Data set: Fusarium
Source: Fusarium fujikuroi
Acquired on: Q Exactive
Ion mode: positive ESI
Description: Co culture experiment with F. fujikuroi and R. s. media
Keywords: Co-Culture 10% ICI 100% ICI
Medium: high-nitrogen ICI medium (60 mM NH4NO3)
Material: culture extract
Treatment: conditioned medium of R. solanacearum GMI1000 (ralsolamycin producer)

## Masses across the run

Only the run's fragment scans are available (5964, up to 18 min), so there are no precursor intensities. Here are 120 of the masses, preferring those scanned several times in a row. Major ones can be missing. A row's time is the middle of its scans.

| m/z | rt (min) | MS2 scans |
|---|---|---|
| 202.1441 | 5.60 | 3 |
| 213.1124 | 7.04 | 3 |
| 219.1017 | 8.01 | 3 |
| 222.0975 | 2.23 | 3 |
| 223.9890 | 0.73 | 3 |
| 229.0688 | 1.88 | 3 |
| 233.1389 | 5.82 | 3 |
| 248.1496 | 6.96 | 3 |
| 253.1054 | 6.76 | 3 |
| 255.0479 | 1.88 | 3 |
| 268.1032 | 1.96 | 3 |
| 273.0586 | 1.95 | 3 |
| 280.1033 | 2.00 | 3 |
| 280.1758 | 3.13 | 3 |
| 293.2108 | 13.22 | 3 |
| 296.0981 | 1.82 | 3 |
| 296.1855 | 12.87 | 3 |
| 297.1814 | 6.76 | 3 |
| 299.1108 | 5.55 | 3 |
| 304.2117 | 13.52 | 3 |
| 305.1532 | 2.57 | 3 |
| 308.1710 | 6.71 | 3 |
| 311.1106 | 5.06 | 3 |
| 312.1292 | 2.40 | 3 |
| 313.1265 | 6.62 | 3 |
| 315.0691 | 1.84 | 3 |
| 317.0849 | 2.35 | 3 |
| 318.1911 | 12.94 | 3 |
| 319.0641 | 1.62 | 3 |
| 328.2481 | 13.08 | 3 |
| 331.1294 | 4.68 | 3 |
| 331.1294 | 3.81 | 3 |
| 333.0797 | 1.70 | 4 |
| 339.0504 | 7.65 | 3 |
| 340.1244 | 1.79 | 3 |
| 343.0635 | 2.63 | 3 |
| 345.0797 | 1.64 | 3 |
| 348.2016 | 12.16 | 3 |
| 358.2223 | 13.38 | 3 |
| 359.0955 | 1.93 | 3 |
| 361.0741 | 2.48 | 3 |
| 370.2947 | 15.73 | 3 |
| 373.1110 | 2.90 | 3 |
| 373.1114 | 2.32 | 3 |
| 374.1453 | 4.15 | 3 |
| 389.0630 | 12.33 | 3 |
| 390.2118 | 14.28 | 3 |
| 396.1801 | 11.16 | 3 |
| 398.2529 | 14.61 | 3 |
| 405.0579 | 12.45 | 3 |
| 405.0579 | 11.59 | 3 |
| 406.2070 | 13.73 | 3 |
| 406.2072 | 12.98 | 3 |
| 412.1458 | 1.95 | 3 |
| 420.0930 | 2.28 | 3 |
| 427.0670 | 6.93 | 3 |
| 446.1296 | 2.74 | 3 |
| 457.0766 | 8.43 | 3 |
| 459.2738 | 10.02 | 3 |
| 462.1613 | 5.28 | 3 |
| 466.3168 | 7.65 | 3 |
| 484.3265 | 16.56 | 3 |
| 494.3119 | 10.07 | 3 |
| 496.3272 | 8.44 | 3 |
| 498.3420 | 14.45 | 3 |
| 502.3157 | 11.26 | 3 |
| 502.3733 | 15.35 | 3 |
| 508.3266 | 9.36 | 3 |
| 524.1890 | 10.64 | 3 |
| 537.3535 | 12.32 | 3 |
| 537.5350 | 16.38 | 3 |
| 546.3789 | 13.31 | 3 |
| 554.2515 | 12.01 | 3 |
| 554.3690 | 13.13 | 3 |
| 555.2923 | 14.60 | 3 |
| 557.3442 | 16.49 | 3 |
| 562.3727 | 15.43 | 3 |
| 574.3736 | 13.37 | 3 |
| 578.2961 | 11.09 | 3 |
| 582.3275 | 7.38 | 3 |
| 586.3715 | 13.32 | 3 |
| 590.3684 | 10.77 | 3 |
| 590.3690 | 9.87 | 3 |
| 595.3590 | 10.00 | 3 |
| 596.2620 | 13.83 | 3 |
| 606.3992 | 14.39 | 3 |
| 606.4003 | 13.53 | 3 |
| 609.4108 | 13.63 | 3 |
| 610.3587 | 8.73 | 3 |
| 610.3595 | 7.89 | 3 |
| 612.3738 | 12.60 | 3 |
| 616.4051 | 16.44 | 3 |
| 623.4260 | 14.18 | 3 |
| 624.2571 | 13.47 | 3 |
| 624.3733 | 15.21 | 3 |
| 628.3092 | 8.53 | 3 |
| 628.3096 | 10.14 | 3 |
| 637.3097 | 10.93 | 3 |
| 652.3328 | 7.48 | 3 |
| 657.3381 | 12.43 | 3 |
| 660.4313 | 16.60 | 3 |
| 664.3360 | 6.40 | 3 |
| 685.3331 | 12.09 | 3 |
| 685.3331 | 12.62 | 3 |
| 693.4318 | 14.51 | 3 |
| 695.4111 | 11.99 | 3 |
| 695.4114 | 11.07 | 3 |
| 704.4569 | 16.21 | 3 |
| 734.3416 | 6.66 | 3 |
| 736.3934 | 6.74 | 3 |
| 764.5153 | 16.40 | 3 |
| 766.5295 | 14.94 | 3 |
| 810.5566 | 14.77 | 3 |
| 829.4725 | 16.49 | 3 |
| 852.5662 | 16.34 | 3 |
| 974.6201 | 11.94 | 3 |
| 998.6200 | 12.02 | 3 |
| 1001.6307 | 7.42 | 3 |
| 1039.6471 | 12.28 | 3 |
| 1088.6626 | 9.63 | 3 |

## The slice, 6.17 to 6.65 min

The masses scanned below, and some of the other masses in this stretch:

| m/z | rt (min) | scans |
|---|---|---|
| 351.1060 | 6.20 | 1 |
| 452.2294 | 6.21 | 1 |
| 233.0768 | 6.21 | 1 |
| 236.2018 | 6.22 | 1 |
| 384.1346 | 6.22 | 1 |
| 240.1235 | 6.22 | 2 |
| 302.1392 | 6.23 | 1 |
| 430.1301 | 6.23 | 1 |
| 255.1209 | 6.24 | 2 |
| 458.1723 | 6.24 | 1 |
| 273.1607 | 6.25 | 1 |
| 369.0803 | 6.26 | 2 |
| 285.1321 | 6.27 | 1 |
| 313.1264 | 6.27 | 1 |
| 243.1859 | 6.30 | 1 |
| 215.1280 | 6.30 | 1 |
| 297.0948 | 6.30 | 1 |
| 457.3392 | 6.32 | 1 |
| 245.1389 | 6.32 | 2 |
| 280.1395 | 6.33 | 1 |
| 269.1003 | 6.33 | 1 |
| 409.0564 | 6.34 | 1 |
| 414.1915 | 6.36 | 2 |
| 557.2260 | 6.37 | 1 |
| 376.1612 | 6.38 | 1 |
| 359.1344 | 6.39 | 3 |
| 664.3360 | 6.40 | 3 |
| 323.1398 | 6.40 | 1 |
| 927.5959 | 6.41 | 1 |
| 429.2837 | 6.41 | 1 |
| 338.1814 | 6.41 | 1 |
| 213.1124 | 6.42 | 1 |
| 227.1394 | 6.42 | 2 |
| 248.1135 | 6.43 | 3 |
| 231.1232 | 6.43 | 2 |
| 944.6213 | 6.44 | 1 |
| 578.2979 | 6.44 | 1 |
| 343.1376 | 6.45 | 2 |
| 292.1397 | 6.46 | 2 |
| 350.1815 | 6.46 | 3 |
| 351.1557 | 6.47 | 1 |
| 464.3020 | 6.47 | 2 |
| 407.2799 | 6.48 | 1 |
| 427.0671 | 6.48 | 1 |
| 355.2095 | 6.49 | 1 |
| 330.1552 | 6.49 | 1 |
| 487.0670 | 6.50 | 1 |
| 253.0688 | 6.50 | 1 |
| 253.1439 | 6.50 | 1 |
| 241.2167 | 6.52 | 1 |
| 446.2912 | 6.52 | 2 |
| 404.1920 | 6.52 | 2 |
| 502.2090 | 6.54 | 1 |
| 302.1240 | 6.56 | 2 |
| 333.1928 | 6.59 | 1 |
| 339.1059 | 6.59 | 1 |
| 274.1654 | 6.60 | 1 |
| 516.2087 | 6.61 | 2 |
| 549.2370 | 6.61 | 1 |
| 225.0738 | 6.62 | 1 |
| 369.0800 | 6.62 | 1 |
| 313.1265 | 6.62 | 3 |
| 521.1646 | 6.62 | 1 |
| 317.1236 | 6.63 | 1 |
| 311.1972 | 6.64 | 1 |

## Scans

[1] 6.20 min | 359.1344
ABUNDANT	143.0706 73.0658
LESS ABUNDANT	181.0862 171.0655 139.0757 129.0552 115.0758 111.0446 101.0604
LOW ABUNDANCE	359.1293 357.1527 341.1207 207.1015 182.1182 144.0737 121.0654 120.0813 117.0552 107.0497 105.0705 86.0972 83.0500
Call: Ion formula C16H23O9+; adduct and structure open. Confidence 0.94.

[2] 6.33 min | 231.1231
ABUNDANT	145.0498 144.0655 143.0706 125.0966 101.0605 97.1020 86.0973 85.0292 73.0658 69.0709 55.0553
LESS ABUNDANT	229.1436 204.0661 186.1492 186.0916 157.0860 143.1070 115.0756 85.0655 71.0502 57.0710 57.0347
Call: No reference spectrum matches. Formula: undetermined. Mass differences fit C6H10O4 to 85.0655, C6H10O5 to 69.0709. Small ions: 125.0966 C8H13O+, 101.0605 C5H9O2+, 97.1020 C7H13+, 86.0973 C5H12N+, 85.0292 C4H5O2+.

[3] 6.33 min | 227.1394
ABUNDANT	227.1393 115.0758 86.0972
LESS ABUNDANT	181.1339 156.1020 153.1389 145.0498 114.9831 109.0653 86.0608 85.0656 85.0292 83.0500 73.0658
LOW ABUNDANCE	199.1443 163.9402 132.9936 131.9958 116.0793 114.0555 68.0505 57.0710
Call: C11H19N2O3+; most likely C11H18N2O3 as [M+H]+. No structure assigned. Confidence 0.92.

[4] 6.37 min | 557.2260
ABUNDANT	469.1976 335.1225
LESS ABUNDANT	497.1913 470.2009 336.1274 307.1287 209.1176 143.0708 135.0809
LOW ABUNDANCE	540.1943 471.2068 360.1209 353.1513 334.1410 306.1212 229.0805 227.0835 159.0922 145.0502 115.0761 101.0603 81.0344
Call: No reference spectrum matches. Formula: undetermined. Small ions: 145.0502 C6H9O4+, 135.0809 C9H11O+, 115.0761 C6H11O2+, 81.0344 C5H5O+.

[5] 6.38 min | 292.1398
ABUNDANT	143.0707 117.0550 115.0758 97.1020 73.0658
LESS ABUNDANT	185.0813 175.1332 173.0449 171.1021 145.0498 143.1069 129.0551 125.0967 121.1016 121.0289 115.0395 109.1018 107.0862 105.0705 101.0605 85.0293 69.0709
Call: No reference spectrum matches. Ranked ion formulas (unconfirmed): C12H22NO7+ 0.19. Small ions: 171.1021 C9H15O3+, 117.0550 C5H9O3+, 115.0758 C6H11O2+, 101.0605 C5H9O2+, 97.1020 C7H13+.

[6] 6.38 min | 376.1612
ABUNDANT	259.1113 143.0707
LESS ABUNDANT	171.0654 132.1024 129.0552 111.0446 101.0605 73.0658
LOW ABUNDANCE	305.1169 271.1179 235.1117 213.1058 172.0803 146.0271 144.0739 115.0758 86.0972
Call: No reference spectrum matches. Formula: undetermined. Small ions: 132.1024 C6H14NO2+, 129.0552 C6H9O3+, 115.0758 C6H11O2+, 111.0446 C6H7O2+, 101.0605 C5H9O2+.

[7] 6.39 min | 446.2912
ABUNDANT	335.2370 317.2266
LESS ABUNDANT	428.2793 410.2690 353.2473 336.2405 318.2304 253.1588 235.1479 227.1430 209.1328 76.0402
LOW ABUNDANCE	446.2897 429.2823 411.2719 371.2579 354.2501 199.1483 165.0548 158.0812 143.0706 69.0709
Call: Fragments: 335.2370 C24H31O+, 317.2266 C24H29+. Tentatively 7-oxo-glycodeoxycholate, CC(CCC(=O)NCC(=O)O)C1CCC2C3C(=O)CC4CC(O)CCC4(C)C3CC(O)C12C or a related isomer (C26H41NO6, [M+H-H2O]+). Confidence 0.52.
Candidates for C26H41NO6 [M+H-H2O]+, with the chance of each: 7-oxo-glycodeoxycholate, CC(CCC(=O)NCC(=O)O)C1CCC2C3C(=O)CC4CC(O)CCC4(C)C3CC(O)C12C, p=0.42; something else, p=0.58

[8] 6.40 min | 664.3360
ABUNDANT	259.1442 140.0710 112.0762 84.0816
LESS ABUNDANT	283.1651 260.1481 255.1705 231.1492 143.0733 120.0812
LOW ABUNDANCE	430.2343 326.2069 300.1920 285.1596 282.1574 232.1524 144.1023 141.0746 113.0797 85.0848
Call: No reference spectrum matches. Formula: undetermined. Small ions: 144.1023 C7H14NO2+, 140.0710 C7H10NO2+, 120.0812 C8H10N+, 112.0762 C6H10NO+, 84.0816 C5H10N+.

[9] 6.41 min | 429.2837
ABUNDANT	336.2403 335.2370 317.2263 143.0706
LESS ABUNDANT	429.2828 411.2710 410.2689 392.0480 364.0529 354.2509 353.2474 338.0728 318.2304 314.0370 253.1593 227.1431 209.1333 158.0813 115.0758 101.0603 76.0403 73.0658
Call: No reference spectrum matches. Formula: undetermined. Small ions: 115.0758 C6H11O2+, 101.0603 C5H9O2+, 76.0403 C2H6NO2+.

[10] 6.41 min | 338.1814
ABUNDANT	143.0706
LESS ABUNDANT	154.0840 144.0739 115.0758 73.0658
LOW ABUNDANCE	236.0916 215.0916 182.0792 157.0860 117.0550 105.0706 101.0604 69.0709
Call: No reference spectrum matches. Ranked ion formulas (unconfirmed): C14H28NO8+ 0.34. Small ions: 115.0758 C6H11O2+, 101.0604 C5H9O2+.

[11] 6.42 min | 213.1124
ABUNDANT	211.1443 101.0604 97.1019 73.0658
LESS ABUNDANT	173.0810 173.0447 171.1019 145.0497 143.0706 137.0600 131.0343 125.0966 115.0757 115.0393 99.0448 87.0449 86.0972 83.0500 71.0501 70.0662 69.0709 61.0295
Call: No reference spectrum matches. Formula: undetermined. Mass differences fit C2H2O to 171.1019, C5H8 to 145.0497. Small ions: 125.0966 C8H13O+, 115.0757 C6H11O2+, 115.0393 C5H7O3+, 101.0604 C5H9O2+, 97.1019 C7H13+.

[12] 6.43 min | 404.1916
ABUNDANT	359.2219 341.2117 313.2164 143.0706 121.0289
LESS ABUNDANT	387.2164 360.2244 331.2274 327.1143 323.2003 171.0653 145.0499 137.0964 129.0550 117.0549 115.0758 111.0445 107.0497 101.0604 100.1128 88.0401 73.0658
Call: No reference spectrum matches. Formula: undetermined. Small ions: 137.0964 C9H13O+, 115.0758 C6H11O2+, 107.0497 C7H7O+, 101.0604 C5H9O2+, 100.1128 C6H14N+.

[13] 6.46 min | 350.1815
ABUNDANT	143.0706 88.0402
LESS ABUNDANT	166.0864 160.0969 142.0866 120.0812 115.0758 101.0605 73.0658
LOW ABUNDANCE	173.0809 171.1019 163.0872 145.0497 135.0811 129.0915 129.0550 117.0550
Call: Tentative composition C15H28NO8+. This scan alone may not settle the call. Confidence 0.73.

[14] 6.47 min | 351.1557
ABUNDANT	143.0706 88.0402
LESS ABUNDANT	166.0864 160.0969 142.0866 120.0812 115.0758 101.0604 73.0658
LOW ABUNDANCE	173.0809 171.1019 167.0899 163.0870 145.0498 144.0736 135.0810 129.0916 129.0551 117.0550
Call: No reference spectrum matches. Ranked ion formulas (unconfirmed): C17H23N2O6+ 0.17. Small ions: 142.0866 C7H12NO2+, 120.0812 C8H10N+, 115.0758 C6H11O2+, 101.0604 C5H9O2+, 88.0402 C3H6NO2+.

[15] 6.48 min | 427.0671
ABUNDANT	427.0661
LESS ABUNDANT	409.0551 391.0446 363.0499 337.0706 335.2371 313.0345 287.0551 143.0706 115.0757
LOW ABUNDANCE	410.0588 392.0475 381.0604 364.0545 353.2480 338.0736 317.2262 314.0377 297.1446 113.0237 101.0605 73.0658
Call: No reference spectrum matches. Ranked ion formulas (unconfirmed): C21H15O10+ 0.83. Assuming C21H15O10+: peaks explained: 391.0446 C21H11O8+, 337.0706 C19H13O6+, 313.0345 C16H9O7+.

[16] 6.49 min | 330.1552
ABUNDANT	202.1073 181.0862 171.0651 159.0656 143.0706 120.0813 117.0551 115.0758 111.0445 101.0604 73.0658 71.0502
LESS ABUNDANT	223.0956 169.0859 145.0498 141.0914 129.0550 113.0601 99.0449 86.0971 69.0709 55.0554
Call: Fragment formulas: 115.0758 C6H11O2+, 101.0604 C5H9O2+, 73.0658 C4H9O+. Tentative composition C15H24NO7+. Confidence 0.58.

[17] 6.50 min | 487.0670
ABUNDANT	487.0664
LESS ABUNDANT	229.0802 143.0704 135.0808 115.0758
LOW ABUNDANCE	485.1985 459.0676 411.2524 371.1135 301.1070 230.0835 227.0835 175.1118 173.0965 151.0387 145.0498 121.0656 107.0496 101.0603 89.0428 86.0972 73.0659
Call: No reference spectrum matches. Formula: undetermined. Small ions: 135.0808 C9H11O+, 121.0656 C8H9O+, 115.0758 C6H11O2+, 107.0496 C7H7O+, 101.0603 C5H9O2+.

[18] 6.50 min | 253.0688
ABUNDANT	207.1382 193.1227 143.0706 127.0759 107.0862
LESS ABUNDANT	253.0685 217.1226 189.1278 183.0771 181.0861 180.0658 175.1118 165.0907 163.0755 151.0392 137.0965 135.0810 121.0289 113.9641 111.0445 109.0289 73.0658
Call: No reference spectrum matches. Formula: undetermined. Small ions: 127.0759 C7H11O2+, 111.0445 C6H7O2+, 109.0289 C6H5O2+.

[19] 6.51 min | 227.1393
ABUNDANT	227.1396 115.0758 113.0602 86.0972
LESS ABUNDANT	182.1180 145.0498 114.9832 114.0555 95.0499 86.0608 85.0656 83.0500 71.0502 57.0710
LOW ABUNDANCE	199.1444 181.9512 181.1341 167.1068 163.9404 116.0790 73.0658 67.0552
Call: Assigned ions: 115.0758 C6H11O2+, 114.0555 C5H8NO2+, 113.0602 C6H9O2+, 86.0972 C5H12N+, 86.0608 C4H8NO+, 71.0502 C4H7O+. C11H19N2O3+; most likely C11H18N2O3 as [M+H]+. No structure assigned. Confidence 0.99.

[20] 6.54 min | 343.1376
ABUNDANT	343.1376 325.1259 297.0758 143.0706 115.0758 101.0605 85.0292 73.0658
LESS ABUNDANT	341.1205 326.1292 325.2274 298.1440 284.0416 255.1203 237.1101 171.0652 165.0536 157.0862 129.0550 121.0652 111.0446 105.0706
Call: Tentative composition C16H23O8+. This scan alone may not settle the call. Confidence 0.74.

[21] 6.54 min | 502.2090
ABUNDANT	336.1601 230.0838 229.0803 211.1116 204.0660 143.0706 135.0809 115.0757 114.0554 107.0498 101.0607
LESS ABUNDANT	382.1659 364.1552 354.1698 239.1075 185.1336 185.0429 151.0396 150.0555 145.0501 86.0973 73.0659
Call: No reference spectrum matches. Formula: undetermined. Small ions: 135.0809 C9H11O+, 115.0757 C6H11O2+, 114.0554 C5H8NO2+, 107.0498 C7H7O+, 101.0607 C5H9O2+.

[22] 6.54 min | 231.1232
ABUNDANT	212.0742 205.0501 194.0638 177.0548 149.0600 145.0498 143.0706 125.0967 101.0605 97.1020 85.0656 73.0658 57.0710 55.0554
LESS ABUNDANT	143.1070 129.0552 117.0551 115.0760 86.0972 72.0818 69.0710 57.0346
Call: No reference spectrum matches. Formula: undetermined. Mass differences fit C6H10O4 to 85.0656, C6H10O5 to 69.0710. Small ions: 125.0967 C8H13O+, 115.0760 C6H11O2+, 101.0605 C5H9O2+, 97.1020 C7H13+, 85.0656 C5H9O+.

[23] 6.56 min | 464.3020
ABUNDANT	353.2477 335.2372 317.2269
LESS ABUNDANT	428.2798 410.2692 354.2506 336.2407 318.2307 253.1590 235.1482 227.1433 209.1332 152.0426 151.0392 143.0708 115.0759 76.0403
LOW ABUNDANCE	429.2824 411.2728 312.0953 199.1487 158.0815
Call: Comes out with scan 7, and together they fit one molecule, C26H41NO6, as [M+H-H2O]+ there and [M+H]+ here. Tentatively 7-oxo-glycodeoxycholate, CC(CCC(=O)NCC(=O)O)C1CCC2C3C(=O)CC4CC(O)CCC4(C)C3CC(O)C12C (C26H41NO6, [M+H]+). Confidence 0.53. Class: Steroids and steroid derivatives.
Candidates for C26H41NO6 [M+H]+, with the chance of each: 7-oxo-glycodeoxycholate, CC(CCC(=O)NCC(=O)O)C1CCC2C3C(=O)CC4CC(O)CCC4(C)C3CC(O)C12C, p=0.53; something else, p=0.47

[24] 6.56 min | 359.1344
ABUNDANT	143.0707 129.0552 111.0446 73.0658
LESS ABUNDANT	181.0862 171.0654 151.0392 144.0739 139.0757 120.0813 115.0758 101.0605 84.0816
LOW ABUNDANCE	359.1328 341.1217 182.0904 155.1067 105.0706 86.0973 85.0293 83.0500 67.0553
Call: Tentative composition C16H23O9+. This scan alone may not settle the call. Confidence 0.89.

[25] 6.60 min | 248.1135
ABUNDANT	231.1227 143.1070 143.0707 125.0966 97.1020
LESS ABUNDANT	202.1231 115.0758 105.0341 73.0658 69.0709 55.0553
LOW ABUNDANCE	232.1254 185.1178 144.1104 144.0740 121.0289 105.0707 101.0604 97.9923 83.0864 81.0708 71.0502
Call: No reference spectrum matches. Ranked ion formulas (unconfirmed): C10H18NO6+ 0.17. Small ions: 143.1070 C8H15O2+, 115.0758 C6H11O2+, 101.0604 C5H9O2+, 83.0864 C6H11+.

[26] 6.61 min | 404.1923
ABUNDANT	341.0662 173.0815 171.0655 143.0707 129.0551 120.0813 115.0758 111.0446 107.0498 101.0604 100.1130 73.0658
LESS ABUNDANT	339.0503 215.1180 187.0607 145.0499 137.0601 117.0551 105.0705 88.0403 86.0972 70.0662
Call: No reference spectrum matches. Ranked ion formulas (unconfirmed): C18H30NO9+ 0.12. Small ions: 120.0813 C8H10N+, 115.0758 C6H11O2+, 107.0498 C7H7O+, 101.0604 C5H9O2+, 100.1130 C6H14N+.

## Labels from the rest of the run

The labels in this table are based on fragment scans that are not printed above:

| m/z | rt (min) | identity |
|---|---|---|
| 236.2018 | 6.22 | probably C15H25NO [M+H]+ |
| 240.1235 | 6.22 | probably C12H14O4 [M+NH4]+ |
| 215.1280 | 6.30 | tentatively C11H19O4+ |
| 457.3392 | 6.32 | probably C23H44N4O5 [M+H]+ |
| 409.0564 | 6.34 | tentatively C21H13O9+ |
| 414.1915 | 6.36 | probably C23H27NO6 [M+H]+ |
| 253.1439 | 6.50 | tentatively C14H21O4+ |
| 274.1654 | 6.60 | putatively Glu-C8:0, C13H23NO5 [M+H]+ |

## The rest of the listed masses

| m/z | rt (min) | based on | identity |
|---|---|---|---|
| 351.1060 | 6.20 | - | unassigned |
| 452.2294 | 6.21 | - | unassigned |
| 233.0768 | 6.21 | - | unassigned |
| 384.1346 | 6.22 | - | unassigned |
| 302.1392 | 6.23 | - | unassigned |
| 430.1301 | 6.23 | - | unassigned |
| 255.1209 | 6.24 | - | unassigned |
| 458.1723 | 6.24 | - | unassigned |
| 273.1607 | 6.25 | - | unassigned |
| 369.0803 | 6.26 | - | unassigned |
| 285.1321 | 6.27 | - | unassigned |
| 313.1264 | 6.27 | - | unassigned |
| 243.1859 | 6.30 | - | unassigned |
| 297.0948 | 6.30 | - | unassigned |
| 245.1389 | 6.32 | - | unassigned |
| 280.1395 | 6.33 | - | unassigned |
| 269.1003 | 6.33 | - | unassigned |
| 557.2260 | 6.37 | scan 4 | unassigned |
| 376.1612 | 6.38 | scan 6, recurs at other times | unassigned (perhaps background, or a peak's tail) |
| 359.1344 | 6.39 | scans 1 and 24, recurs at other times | C16H23O9+ (perhaps background, or a peak's tail) |
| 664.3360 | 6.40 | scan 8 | unassigned |
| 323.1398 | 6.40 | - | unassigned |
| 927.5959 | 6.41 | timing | probably [2M+H]+ of the molecule that gives 464.3020 (tentatively 7-oxo-glycodeoxycholate) |
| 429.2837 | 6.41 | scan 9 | unassigned |
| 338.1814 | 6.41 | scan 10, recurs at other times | unassigned (perhaps background, or a peak's tail) |
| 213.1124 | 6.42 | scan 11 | unassigned |
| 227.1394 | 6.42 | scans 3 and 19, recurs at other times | probably C11H18N2O3 [M+H]+ (perhaps background, or a peak's tail) |
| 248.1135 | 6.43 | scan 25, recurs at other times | unassigned (perhaps background, or a peak's tail) |
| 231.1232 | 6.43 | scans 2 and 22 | unassigned |
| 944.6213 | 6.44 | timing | probably [2M+NH4]+ of the molecule that gives 464.3020 (tentatively 7-oxo-glycodeoxycholate) |
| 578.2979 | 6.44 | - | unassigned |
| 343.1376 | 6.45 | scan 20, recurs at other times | tentatively C16H23O8+ (perhaps background, or a peak's tail) |
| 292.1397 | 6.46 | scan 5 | unassigned |
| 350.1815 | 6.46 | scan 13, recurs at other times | tentatively C15H28NO8+ (perhaps background, or a peak's tail) |
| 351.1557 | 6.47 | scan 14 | unassigned |
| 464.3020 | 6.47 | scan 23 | tentatively 7-oxo-glycodeoxycholate, C26H41NO6 [M+H]+ |
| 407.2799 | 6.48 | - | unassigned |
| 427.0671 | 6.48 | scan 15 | unassigned |
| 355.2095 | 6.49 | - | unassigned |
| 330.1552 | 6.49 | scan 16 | tentatively C15H24NO7+ |
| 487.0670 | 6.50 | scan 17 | unassigned |
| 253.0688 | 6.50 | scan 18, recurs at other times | unassigned (perhaps background, or a peak's tail) |
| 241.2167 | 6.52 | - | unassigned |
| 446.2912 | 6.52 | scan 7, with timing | probably [M+H-H2O]+ of the molecule that gives 464.3020 (tentatively 7-oxo-glycodeoxycholate) |
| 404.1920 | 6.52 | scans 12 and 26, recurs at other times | unassigned (perhaps background, or a peak's tail) |
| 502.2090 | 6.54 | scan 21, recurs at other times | unassigned (perhaps background, or a peak's tail) |
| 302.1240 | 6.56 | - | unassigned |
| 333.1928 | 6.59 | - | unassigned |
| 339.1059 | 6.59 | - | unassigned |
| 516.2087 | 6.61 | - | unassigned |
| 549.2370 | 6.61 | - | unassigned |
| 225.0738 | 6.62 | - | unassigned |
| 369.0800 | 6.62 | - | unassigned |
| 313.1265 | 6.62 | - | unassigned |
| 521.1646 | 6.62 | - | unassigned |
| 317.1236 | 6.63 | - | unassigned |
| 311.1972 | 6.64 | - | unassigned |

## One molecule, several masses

- At 6.47 min, 4 masses probably come from one molecule, tentatively 7-oxo-glycodeoxycholate (C26H41NO6): 464.3020 [M+H]+, 446.2912 [M+H-H2O]+, 927.5959 [2M+H]+ and 944.6213 [2M+NH4]+.